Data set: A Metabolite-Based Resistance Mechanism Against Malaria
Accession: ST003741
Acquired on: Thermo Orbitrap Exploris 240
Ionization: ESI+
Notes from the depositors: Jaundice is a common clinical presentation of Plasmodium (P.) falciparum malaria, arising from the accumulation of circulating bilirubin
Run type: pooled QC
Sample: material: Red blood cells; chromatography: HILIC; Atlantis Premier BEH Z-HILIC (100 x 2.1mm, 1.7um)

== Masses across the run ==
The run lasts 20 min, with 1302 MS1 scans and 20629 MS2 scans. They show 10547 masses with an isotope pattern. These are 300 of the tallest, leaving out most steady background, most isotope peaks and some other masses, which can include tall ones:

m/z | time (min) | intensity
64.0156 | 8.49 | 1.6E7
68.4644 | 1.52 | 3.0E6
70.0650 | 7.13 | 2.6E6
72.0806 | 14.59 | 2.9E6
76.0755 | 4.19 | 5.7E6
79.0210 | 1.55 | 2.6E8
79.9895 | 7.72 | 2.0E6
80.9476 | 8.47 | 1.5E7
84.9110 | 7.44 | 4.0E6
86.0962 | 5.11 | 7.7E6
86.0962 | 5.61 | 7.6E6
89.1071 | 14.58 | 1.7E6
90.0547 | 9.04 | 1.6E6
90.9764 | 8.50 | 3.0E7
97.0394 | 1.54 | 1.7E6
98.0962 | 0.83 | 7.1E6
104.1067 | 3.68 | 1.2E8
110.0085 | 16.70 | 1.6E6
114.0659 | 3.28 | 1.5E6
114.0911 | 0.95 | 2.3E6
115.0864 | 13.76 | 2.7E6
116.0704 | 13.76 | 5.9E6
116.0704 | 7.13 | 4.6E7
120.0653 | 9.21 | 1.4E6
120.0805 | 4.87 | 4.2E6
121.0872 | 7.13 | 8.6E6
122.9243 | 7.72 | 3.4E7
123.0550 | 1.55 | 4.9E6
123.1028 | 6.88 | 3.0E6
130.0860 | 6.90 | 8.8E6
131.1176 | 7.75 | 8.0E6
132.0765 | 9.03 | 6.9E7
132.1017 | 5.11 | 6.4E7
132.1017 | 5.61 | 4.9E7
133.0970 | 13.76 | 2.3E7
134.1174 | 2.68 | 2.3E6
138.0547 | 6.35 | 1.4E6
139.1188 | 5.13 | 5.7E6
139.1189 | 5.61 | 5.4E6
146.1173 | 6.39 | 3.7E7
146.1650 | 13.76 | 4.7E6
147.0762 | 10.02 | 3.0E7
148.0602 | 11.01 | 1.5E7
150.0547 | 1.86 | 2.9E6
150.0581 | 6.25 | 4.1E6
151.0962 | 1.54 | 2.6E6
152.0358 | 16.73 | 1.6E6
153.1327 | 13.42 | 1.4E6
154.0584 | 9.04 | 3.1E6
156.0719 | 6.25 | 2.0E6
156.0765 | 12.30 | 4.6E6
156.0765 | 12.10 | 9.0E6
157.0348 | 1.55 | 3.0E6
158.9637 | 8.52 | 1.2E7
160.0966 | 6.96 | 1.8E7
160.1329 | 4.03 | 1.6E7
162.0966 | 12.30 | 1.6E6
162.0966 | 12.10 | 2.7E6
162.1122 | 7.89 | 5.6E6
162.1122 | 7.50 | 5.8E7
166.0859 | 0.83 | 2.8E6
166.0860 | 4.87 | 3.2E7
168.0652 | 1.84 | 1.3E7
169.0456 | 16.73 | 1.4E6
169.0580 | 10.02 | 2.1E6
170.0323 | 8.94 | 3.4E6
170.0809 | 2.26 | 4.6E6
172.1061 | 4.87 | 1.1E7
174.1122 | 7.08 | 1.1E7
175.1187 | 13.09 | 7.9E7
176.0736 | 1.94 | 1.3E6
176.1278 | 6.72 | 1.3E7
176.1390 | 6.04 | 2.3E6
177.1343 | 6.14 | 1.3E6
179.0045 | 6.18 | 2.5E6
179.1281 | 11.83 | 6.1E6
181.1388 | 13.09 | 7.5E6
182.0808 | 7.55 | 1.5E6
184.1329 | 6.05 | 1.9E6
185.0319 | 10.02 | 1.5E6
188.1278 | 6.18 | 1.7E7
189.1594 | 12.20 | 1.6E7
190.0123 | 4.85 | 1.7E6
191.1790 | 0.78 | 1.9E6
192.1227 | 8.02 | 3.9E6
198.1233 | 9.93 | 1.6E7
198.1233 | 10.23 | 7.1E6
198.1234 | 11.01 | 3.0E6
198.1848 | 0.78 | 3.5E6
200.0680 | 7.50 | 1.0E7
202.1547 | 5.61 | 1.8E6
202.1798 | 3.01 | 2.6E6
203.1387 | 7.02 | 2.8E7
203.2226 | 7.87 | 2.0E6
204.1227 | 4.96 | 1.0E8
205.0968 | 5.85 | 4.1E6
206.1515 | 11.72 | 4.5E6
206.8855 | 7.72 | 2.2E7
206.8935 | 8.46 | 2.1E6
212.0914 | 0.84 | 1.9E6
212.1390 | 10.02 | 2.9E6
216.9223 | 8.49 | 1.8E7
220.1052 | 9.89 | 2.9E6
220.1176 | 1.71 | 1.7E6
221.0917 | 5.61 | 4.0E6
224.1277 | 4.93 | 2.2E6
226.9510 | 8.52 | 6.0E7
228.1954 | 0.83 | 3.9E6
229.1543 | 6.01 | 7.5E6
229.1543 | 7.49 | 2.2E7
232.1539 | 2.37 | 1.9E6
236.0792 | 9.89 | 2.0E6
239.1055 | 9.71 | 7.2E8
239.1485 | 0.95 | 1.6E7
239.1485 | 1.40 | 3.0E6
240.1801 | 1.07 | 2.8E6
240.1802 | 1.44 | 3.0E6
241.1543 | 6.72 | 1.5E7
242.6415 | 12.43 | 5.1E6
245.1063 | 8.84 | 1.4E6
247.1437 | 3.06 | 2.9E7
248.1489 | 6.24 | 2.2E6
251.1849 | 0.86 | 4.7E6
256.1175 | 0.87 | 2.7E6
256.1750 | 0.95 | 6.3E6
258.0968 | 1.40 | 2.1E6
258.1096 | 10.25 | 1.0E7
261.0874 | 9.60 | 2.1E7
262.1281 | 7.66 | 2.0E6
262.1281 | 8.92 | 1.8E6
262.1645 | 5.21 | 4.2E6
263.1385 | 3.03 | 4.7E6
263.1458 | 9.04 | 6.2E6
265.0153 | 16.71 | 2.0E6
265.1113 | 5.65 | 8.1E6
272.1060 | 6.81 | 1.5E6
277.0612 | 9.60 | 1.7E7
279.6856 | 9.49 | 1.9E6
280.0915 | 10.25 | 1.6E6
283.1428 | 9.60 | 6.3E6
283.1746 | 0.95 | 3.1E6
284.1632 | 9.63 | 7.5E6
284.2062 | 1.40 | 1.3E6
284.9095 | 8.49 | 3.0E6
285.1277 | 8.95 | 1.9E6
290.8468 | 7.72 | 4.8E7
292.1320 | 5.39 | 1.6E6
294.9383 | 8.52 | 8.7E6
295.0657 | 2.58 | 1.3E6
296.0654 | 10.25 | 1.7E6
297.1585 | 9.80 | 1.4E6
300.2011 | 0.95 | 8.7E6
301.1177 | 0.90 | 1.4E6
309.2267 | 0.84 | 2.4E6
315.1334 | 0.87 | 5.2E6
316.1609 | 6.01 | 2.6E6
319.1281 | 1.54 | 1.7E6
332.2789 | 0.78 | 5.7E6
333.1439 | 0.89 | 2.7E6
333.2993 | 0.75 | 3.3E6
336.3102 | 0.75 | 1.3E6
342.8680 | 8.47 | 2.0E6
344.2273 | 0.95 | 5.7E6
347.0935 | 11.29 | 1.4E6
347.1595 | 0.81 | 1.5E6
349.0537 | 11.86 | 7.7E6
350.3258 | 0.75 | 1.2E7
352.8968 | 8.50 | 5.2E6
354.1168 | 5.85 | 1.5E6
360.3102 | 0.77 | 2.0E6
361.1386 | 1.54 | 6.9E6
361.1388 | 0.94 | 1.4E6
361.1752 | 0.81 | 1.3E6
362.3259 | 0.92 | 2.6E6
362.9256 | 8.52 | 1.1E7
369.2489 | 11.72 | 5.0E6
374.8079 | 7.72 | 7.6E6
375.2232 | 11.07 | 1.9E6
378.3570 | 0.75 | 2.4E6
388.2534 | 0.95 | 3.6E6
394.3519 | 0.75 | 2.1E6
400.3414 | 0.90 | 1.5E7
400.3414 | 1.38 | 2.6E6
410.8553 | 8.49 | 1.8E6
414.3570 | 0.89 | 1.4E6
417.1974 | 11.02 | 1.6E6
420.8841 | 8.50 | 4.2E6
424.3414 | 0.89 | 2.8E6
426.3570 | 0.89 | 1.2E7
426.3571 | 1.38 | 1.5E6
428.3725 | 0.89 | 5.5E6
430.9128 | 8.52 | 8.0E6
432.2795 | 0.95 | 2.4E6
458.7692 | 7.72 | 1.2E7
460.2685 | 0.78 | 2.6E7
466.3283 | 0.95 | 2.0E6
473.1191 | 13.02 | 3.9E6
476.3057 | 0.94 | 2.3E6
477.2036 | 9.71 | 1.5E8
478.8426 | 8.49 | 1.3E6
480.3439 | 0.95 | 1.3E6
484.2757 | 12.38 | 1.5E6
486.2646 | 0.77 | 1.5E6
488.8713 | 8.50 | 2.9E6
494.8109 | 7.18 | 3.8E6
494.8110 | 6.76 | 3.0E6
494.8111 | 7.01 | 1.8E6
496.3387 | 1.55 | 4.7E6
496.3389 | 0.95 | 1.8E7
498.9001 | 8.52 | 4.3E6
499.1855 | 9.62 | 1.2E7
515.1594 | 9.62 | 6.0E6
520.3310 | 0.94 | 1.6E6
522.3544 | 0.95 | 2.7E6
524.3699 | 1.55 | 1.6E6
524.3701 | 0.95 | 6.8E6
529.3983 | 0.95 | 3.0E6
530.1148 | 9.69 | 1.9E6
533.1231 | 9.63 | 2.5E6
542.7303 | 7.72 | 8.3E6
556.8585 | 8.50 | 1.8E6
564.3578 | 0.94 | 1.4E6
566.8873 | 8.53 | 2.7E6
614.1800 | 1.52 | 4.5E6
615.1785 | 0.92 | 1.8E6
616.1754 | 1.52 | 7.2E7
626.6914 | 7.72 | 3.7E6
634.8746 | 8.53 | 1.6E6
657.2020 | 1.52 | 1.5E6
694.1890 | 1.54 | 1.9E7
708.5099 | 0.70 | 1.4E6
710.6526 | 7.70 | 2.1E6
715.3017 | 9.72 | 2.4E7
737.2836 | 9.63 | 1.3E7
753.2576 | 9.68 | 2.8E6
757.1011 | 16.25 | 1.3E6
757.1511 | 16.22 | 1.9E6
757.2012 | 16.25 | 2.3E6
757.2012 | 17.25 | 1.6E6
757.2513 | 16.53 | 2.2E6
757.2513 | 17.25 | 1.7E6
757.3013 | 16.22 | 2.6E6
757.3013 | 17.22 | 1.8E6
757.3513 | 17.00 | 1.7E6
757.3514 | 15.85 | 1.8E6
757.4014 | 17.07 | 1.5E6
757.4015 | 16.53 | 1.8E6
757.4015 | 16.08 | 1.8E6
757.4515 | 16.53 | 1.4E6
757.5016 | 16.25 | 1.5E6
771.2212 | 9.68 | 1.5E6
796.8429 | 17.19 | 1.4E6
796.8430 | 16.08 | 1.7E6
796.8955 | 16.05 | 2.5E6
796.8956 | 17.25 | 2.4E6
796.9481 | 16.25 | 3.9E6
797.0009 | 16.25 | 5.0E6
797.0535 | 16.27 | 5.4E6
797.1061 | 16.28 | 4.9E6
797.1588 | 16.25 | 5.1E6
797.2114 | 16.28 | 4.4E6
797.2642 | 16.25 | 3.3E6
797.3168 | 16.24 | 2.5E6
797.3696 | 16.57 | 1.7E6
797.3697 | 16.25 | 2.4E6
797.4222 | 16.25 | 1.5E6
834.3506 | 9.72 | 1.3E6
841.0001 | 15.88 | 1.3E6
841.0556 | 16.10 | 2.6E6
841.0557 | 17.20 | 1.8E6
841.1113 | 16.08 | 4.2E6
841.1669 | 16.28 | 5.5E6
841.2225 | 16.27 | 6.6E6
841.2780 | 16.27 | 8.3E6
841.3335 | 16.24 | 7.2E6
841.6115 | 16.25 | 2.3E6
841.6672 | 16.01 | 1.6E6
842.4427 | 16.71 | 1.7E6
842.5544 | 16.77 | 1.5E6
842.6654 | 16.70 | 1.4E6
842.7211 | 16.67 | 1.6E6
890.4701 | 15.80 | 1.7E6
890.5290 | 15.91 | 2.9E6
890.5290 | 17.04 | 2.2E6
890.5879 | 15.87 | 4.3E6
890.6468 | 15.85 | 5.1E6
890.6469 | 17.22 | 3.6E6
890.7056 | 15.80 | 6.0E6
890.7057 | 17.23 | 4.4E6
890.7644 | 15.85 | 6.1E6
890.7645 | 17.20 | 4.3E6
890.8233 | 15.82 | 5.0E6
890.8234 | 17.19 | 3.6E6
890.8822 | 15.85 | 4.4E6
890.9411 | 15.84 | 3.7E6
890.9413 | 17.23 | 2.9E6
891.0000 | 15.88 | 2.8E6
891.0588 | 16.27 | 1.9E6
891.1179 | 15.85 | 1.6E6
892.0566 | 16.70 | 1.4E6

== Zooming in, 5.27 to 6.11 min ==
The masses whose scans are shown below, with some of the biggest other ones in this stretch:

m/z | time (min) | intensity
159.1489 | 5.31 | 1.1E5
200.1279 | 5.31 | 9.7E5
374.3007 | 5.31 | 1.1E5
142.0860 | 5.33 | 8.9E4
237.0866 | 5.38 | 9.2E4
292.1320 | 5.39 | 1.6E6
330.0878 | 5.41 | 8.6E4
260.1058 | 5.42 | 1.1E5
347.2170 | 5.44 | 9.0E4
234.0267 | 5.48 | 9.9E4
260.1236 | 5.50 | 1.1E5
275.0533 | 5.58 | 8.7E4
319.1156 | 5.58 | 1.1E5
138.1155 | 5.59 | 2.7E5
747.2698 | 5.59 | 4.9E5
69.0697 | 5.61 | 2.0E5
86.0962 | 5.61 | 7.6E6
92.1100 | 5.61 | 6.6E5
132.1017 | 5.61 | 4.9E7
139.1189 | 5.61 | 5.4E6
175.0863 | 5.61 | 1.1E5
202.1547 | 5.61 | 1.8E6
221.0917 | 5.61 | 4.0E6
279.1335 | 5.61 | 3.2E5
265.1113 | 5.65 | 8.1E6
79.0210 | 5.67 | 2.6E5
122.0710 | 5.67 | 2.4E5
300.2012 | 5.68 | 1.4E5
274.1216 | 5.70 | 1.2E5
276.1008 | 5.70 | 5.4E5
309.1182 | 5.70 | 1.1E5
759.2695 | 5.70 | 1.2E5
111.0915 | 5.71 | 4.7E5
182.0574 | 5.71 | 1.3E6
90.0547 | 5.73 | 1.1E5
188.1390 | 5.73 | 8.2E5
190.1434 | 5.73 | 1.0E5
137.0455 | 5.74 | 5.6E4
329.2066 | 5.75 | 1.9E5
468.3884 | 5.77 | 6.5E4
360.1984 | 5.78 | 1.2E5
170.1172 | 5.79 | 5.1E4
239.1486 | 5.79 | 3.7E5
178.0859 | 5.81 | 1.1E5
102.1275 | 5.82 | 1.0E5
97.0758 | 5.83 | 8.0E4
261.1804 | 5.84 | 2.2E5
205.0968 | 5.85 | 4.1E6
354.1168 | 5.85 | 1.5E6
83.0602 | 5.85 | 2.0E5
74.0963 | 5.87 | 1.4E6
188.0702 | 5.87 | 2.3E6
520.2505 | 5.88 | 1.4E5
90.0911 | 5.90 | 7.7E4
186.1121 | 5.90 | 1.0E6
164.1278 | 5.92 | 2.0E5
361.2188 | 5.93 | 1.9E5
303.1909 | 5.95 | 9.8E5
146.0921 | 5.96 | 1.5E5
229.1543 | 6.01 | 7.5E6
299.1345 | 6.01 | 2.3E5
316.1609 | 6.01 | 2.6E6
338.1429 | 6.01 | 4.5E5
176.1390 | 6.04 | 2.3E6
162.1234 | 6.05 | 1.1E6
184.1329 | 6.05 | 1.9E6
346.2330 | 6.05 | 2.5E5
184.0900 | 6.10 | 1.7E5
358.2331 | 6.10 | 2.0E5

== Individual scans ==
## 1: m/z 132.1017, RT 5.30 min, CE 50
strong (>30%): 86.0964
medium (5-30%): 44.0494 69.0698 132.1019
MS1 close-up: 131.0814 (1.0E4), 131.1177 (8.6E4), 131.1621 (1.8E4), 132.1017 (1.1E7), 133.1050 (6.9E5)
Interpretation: Likely Leucine, CC(C)CC(N)C(=O)O or a close isomer (C6H13NO2, [M+H]+).
Fragment ions:
- 44.0494: C2H6N+ (C4H8O2 lost)
- 69.0698: C5H9+ (CH5NO2 lost)
- 86.0964: C5H12N+ (CH2O2 lost)
- 132.1019: precursor

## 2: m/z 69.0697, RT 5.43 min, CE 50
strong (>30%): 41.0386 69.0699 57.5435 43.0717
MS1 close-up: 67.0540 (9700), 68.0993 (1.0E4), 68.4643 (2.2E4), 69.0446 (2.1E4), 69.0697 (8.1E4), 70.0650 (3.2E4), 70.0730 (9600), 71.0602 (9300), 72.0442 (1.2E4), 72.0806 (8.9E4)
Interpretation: Best ion formula, uncertain: C5H9+. May be an in-source fragment.
Fragment ions:
- 41.0386: C3H5+ (C2H4 lost)
- 69.0699: precursor

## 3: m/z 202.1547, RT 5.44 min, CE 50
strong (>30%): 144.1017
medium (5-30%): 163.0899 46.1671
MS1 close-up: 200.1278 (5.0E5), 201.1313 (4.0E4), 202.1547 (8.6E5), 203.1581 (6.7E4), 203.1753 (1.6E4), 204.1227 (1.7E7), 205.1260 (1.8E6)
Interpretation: The ion is C9H20N3O2+. This scan alone may not settle the call.
Fragment ions:
- 144.1017: C7H14NO2+ (C2H6N2 lost)

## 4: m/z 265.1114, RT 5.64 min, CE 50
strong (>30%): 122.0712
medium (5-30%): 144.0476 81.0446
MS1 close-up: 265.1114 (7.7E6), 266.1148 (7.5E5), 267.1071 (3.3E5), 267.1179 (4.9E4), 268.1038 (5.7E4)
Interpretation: The ion is C12H17N4OS+.
Fragment ions:
- 81.0446: C4H5N2+
- 122.0712: C6H8N3+
- 144.0476: C6H10NOS+

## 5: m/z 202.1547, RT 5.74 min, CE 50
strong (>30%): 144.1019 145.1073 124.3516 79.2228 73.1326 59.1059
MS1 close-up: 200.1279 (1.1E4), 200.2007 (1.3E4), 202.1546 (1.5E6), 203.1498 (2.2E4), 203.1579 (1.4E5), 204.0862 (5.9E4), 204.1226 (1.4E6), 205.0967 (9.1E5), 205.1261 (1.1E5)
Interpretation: The ion is C9H20N3O2+. This scan alone may not settle the call. Some main peaks are unassigned, so the spectrum may be mixed.

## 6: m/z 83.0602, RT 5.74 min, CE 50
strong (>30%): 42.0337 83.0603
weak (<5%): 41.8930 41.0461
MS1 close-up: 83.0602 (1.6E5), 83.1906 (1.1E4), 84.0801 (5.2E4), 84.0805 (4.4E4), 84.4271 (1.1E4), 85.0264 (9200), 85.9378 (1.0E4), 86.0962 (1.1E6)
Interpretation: The ion is C4H7N2+. This scan alone may not settle the call.
Fragment ions:
- 42.0337: C2H4N+ (C2H3N lost)
- 83.0603: precursor

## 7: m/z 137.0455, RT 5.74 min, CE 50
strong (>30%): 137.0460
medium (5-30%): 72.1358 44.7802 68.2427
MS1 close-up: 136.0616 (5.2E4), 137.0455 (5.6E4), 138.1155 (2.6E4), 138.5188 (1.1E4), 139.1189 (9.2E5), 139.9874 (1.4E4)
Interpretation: The ion is C5H5N4O+. This scan alone may not settle the call.

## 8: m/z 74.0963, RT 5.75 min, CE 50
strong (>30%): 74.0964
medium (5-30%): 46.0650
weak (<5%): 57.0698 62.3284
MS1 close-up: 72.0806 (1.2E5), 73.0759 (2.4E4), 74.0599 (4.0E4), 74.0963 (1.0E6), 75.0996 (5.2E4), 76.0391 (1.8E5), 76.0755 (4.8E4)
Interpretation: The ion is C4H12N+. Class: Organonitrogen compounds.
Fragment ions:
- 46.0650: C2H8N+ (C2H4 lost)
- 57.0698: C4H9+ (NH3 lost)
- 74.0964: precursor

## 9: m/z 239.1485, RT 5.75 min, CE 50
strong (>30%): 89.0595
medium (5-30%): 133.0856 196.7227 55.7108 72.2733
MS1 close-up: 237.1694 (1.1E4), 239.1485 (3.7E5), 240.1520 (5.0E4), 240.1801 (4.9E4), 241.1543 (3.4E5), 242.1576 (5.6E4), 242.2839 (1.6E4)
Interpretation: The ion is C10H23O6+. This scan alone may not settle the call.
Fragment ions:
- 89.0595: C4H9O2+
- 133.0856: C6H13O3+
Chance of each structure for C10H22O6 [M+H]+:
- pentaethylene glycol, OCCOCCOCCOCCOCCO: 25%
- not listed: 75%

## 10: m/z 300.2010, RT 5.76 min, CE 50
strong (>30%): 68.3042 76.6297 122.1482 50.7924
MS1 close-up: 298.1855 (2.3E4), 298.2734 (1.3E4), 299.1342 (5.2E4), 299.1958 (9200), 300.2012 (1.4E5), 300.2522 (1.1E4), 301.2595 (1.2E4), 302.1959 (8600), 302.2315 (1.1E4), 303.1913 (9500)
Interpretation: The ion is C12H30NO7+. This scan alone may not settle the call. Some main peaks are unassigned, so the spectrum may be mixed.

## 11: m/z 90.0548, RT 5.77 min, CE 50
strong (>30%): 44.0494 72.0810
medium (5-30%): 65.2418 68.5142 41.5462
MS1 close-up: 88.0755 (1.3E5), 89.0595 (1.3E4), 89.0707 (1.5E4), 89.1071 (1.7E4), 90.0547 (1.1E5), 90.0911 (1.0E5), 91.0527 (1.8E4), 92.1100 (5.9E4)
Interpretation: Tentatively Alanine, CC(N)C(=O)O (C3H7NO2, [M+H]+).
Fragment ions:
- 44.0494: C2H6N+ (CH2O2 lost)
Chance of each structure for C3H7NO2 [M+H]+:
- Alanine, CC(N)C(=O)O: 50%
- Sarcosine, CNCC(=O)O: 13%
- not listed: 37%

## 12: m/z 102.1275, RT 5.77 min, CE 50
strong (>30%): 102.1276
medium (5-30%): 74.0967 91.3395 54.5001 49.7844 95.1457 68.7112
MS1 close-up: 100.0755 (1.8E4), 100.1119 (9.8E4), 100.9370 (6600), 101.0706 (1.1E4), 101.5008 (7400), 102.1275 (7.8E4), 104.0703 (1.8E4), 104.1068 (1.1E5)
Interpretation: The ion is C6H16N+. This scan alone may not settle the call.

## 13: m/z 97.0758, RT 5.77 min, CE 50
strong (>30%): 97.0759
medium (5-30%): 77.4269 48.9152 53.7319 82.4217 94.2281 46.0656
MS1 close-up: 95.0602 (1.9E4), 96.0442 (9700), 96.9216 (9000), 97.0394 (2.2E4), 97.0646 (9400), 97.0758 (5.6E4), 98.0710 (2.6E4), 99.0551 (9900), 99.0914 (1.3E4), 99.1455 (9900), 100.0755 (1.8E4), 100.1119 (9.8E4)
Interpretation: The ion is C5H9N2+. This scan alone may not settle the call.

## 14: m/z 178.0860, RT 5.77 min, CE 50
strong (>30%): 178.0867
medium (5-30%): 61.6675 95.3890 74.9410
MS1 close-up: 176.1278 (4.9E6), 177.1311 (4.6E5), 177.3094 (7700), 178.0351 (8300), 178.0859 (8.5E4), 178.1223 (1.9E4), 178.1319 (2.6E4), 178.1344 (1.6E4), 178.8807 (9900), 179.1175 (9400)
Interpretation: The ion is C10H12NO2+. This scan alone may not settle the call.

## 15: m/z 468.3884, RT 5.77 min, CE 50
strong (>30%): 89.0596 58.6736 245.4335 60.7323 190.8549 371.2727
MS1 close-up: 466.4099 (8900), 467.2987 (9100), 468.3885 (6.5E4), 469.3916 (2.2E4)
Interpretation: Best ion formula, uncertain: C24H54NO7+. This scan alone may not settle the call. Some main peaks are unassigned, so the spectrum may be mixed.

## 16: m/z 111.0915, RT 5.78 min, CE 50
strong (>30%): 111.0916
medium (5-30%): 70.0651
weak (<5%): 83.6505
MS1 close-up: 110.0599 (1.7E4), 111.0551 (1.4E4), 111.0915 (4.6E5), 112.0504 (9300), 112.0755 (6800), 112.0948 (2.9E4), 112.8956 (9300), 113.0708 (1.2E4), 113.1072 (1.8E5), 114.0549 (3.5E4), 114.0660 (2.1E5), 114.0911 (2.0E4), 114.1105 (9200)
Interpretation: The ion is C6H11N2+. This scan alone may not settle the call.
Fragment ions:
- 70.0651: C4H8N+ (C2H3N lost)
- 111.0916: precursor

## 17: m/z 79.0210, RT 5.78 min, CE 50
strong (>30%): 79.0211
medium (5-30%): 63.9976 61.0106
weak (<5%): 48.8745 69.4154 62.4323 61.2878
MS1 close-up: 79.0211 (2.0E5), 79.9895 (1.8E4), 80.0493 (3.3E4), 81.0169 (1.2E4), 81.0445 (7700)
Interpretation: Dimethyl sulfoxide, C[S+](C)[O-]; C2H6OS, [M+H]+. No standard was run.
Fragment ions:
- 61.0106: C2H5S+ (H2O lost)
- 79.0211: precursor
Chance of each structure for C2H6OS [M+H]+:
- Dimethyl sulfoxide, C[S+](C)[O-]: 90%
- not listed: 10%

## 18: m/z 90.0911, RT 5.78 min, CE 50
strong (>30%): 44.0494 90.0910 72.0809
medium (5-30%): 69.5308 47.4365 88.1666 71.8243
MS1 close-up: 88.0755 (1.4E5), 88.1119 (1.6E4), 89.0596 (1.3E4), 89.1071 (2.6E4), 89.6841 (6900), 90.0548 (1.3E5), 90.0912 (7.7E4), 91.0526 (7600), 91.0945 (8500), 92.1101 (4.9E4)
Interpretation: Ion C4H12NO+, likely [M+H]+ of C4H11NO; structure open. Class: Organonitrogen compounds. The spectrum may be mixed.
Fragment ions:
- 44.0494: C2H6N+ (C2H6O lost)
- 72.0809: C4H10N+ (H2O lost)
- 90.0910: precursor
Chance of each structure for C4H11NO [M+H]+:
- 2-(ethylamino)ethanol, CCNCCO: 27%
- Dimethylethanolamine, CN(C)CCO: 25%
- 3-(methylamino)propan-1-ol, CNCCCO: 5%
- not listed: 43%

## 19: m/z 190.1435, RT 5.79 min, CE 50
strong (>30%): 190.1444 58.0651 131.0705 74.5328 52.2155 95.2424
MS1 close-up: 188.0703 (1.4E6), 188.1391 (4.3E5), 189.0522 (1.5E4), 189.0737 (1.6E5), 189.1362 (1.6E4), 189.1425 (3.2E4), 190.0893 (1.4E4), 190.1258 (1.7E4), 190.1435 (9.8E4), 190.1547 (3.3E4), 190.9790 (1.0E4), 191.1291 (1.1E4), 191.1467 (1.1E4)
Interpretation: Ion C9H20NO3+, likely [M+H]+ of C9H19NO3; structure open.

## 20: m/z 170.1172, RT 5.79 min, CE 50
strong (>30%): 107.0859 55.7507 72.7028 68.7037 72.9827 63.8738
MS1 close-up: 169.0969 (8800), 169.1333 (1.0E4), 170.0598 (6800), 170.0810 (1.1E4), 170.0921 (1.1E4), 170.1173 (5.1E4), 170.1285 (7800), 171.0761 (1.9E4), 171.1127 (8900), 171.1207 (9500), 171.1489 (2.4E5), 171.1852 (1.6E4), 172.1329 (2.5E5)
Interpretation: The ion is C9H16NO2+. This scan alone may not settle the call. Some main peaks are unassigned, so the spectrum may be mixed.

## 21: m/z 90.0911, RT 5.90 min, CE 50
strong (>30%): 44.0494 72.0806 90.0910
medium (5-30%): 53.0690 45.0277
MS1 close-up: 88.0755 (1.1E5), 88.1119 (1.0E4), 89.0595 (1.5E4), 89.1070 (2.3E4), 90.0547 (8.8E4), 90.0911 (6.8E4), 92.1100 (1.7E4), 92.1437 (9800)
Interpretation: Tentatively Dimethylethanolamine, CN(C)CCO (C4H11NO, [M+H]+). Class: Organonitrogen compounds. The spectrum may be mixed.
Fragment ions:
- 44.0494: C2H6N+ (C2H6O lost)
- 72.0806: C4H10N+ (H2O lost)
- 90.0910: precursor
Chance of each structure for C4H11NO [M+H]+:
- Dimethylethanolamine, CN(C)CCO: 60%
- 2-(ethylamino)ethanol, CCNCCO: 4%
- not listed: 36%

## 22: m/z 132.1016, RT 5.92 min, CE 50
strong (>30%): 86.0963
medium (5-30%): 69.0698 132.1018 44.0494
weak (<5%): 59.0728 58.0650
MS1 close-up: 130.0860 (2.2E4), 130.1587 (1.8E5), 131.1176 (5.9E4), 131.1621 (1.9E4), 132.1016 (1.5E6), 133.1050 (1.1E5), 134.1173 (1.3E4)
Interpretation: Likely Leucine, CC(C)CC(N)C(=O)O or a close isomer (C6H13NO2, [M+H]+). Class: Carboxylic acids and derivatives.
Fragment ions:
- 44.0494: C2H6N+ (C4H8O2 lost)
- 69.0698: C5H9+ (CH5NO2 lost)
- 86.0963: C5H12N+ (CH2O2 lost)
- 132.1018: precursor

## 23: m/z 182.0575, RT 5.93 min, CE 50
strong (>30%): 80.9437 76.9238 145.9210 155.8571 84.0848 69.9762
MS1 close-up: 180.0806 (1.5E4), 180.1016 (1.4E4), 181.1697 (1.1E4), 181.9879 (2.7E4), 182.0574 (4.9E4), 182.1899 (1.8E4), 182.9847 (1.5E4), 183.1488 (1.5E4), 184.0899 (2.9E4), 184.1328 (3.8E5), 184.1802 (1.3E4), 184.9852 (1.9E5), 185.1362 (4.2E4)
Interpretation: The ion is C5H13NO4P+. This scan alone may not settle the call. Some main peaks are unassigned, so the spectrum may be mixed.

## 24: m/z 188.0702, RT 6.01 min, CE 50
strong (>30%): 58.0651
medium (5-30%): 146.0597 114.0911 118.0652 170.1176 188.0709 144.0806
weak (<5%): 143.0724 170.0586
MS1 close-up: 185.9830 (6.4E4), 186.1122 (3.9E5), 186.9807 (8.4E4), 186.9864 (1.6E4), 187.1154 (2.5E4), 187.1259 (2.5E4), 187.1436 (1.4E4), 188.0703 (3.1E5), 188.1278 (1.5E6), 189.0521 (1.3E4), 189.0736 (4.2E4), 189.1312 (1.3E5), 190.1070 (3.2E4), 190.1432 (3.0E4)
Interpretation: The ion is C11H10NO2+. The spectrum may be mixed.

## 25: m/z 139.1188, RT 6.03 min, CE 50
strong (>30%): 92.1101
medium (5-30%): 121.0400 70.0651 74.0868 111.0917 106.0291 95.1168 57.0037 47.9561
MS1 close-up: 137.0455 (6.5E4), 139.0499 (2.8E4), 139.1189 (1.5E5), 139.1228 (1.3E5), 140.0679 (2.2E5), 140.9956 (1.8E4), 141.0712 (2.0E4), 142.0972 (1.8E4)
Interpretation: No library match. Formula: undetermined. The spectrum may be mixed.

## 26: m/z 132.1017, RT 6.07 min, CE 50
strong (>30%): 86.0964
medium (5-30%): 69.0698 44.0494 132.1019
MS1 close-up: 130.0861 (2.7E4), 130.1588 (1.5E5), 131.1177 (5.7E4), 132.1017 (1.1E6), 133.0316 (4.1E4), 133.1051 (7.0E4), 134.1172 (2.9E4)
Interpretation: Likely Leucine, CC(C)CC(N)C(=O)O or a close isomer (C6H13NO2, [M+H]+). Class: Carboxylic acids and derivatives.
Fragment ions:
- 44.0494: C2H6N+ (C4H8O2 lost)
- 69.0698: C5H9+ (CH5NO2 lost)
- 86.0964: C5H12N+ (CH2O2 lost)
- 132.1019: precursor

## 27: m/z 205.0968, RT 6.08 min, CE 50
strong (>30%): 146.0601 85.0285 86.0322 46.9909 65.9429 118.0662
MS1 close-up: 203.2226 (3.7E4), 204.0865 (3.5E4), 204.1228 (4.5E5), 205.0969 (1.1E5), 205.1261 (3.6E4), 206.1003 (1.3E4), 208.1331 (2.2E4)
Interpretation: The ion is C11H13N2O2+. This scan alone may not settle the call.
Fragment ions:
- 85.0285: C4H5O2+
- 146.0601: C9H8NO+ (C2H5NO lost)
Chance of each structure for C11H12N2O2 [M+H]+:
- Tryptophan, NC(Cc1c[nH]c2ccccc12)C(=O)O: 34%
- not listed: 66%

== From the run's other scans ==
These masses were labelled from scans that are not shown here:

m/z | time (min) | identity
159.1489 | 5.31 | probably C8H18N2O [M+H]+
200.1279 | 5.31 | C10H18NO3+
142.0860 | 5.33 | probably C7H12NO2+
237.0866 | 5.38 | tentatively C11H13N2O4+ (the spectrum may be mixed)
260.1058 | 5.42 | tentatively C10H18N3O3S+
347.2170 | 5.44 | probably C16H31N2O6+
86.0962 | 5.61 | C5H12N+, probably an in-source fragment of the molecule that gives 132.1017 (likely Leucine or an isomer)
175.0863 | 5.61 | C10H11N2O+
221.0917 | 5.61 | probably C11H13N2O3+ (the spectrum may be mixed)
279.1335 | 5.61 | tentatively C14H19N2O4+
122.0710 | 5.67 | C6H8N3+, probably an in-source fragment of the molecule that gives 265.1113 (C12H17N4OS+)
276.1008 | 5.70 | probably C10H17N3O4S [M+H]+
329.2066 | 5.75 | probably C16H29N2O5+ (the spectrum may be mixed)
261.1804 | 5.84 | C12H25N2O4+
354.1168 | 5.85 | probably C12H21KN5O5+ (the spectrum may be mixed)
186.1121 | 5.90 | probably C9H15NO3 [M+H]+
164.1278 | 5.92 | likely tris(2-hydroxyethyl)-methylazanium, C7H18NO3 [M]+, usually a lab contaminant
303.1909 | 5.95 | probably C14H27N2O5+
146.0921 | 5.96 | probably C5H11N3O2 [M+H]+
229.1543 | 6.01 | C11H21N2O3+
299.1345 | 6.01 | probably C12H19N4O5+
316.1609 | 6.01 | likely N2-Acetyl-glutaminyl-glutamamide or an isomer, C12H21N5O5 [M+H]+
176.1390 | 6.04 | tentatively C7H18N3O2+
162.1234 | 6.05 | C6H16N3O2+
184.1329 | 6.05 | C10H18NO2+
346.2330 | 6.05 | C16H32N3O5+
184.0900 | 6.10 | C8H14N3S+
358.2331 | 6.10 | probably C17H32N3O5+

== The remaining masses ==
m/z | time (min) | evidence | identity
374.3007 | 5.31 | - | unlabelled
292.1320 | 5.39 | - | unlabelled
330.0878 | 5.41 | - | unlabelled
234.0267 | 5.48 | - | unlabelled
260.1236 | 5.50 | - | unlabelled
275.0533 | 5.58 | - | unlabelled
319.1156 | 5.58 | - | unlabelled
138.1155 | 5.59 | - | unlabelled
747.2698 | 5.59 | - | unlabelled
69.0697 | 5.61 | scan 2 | tentatively C5H9+
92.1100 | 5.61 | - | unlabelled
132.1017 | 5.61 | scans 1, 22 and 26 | likely Leucine or an isomer, C6H13NO2 [M+H]+
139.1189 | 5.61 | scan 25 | unlabelled
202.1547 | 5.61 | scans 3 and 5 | probably C9H20N3O2+
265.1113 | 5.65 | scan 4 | C12H17N4OS+
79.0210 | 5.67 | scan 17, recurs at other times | Dimethyl sulfoxide, C2H6OS [M+H]+, usually a lab contaminant (perhaps background, or a peak's tail)
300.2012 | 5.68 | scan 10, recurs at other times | probably C12H30NO7+ (the spectrum may be mixed) (perhaps background, or a peak's tail)
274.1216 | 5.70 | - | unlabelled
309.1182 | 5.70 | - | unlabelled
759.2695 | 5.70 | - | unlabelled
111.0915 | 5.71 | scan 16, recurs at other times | probably C6H11N2+ (perhaps background, or a peak's tail)
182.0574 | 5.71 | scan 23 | probably C5H13NO4P+ (the spectrum may be mixed)
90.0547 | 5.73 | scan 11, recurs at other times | tentatively Alanine, C3H7NO2 [M+H]+ (perhaps background, or a peak's tail)
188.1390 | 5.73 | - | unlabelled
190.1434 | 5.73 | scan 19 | probably C9H19NO3 [M+H]+
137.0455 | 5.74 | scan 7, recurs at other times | probably C5H5N4O+ (perhaps background, or a peak's tail)
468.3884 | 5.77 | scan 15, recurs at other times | tentatively C24H54NO7+ (the spectrum may be mixed) (perhaps background, or a peak's tail)
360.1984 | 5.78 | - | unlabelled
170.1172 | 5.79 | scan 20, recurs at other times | probably C9H16NO2+ (the spectrum may be mixed) (perhaps background, or a peak's tail)
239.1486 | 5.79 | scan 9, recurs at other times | probably C10H23O6+ (perhaps background, or a peak's tail)
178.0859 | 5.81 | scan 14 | probably C10H12NO2+
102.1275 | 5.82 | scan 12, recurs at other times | probably C6H16N+ (perhaps background, or a peak's tail)
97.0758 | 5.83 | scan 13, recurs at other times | probably C5H9N2+ (perhaps background, or a peak's tail)
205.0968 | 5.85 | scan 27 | probably C11H13N2O2+
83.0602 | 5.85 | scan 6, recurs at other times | probably C4H7N2+ (perhaps background, or a peak's tail)
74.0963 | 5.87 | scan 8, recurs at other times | C4H12N+ (perhaps background, or a peak's tail)
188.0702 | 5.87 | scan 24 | probably C11H10NO2+ (the spectrum may be mixed)
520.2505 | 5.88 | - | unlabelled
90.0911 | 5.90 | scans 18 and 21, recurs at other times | tentatively Dimethylethanolamine, C4H11NO [M+H]+ (the spectrum may be mixed) (perhaps background, or a peak's tail)
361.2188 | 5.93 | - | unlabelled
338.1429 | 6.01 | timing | probably [M+Na]+ of the molecule that gives 316.1609 (likely N2-Acetyl-glutaminyl-glutamamide or an isomer)

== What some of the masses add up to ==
- At 5.61 min, 2 masses probably come from one molecule, likely Leucine or an isomer (C6H13NO2): 132.1017 [M+H]+ and 86.0962 fragment.
- At 6.01 min, 2 masses probably come from one molecule, likely N2-Acetyl-glutaminyl-glutamamide or an isomer (C12H21N5O5): 316.1609 [M+H]+ and 338.1429 [M+Na]+.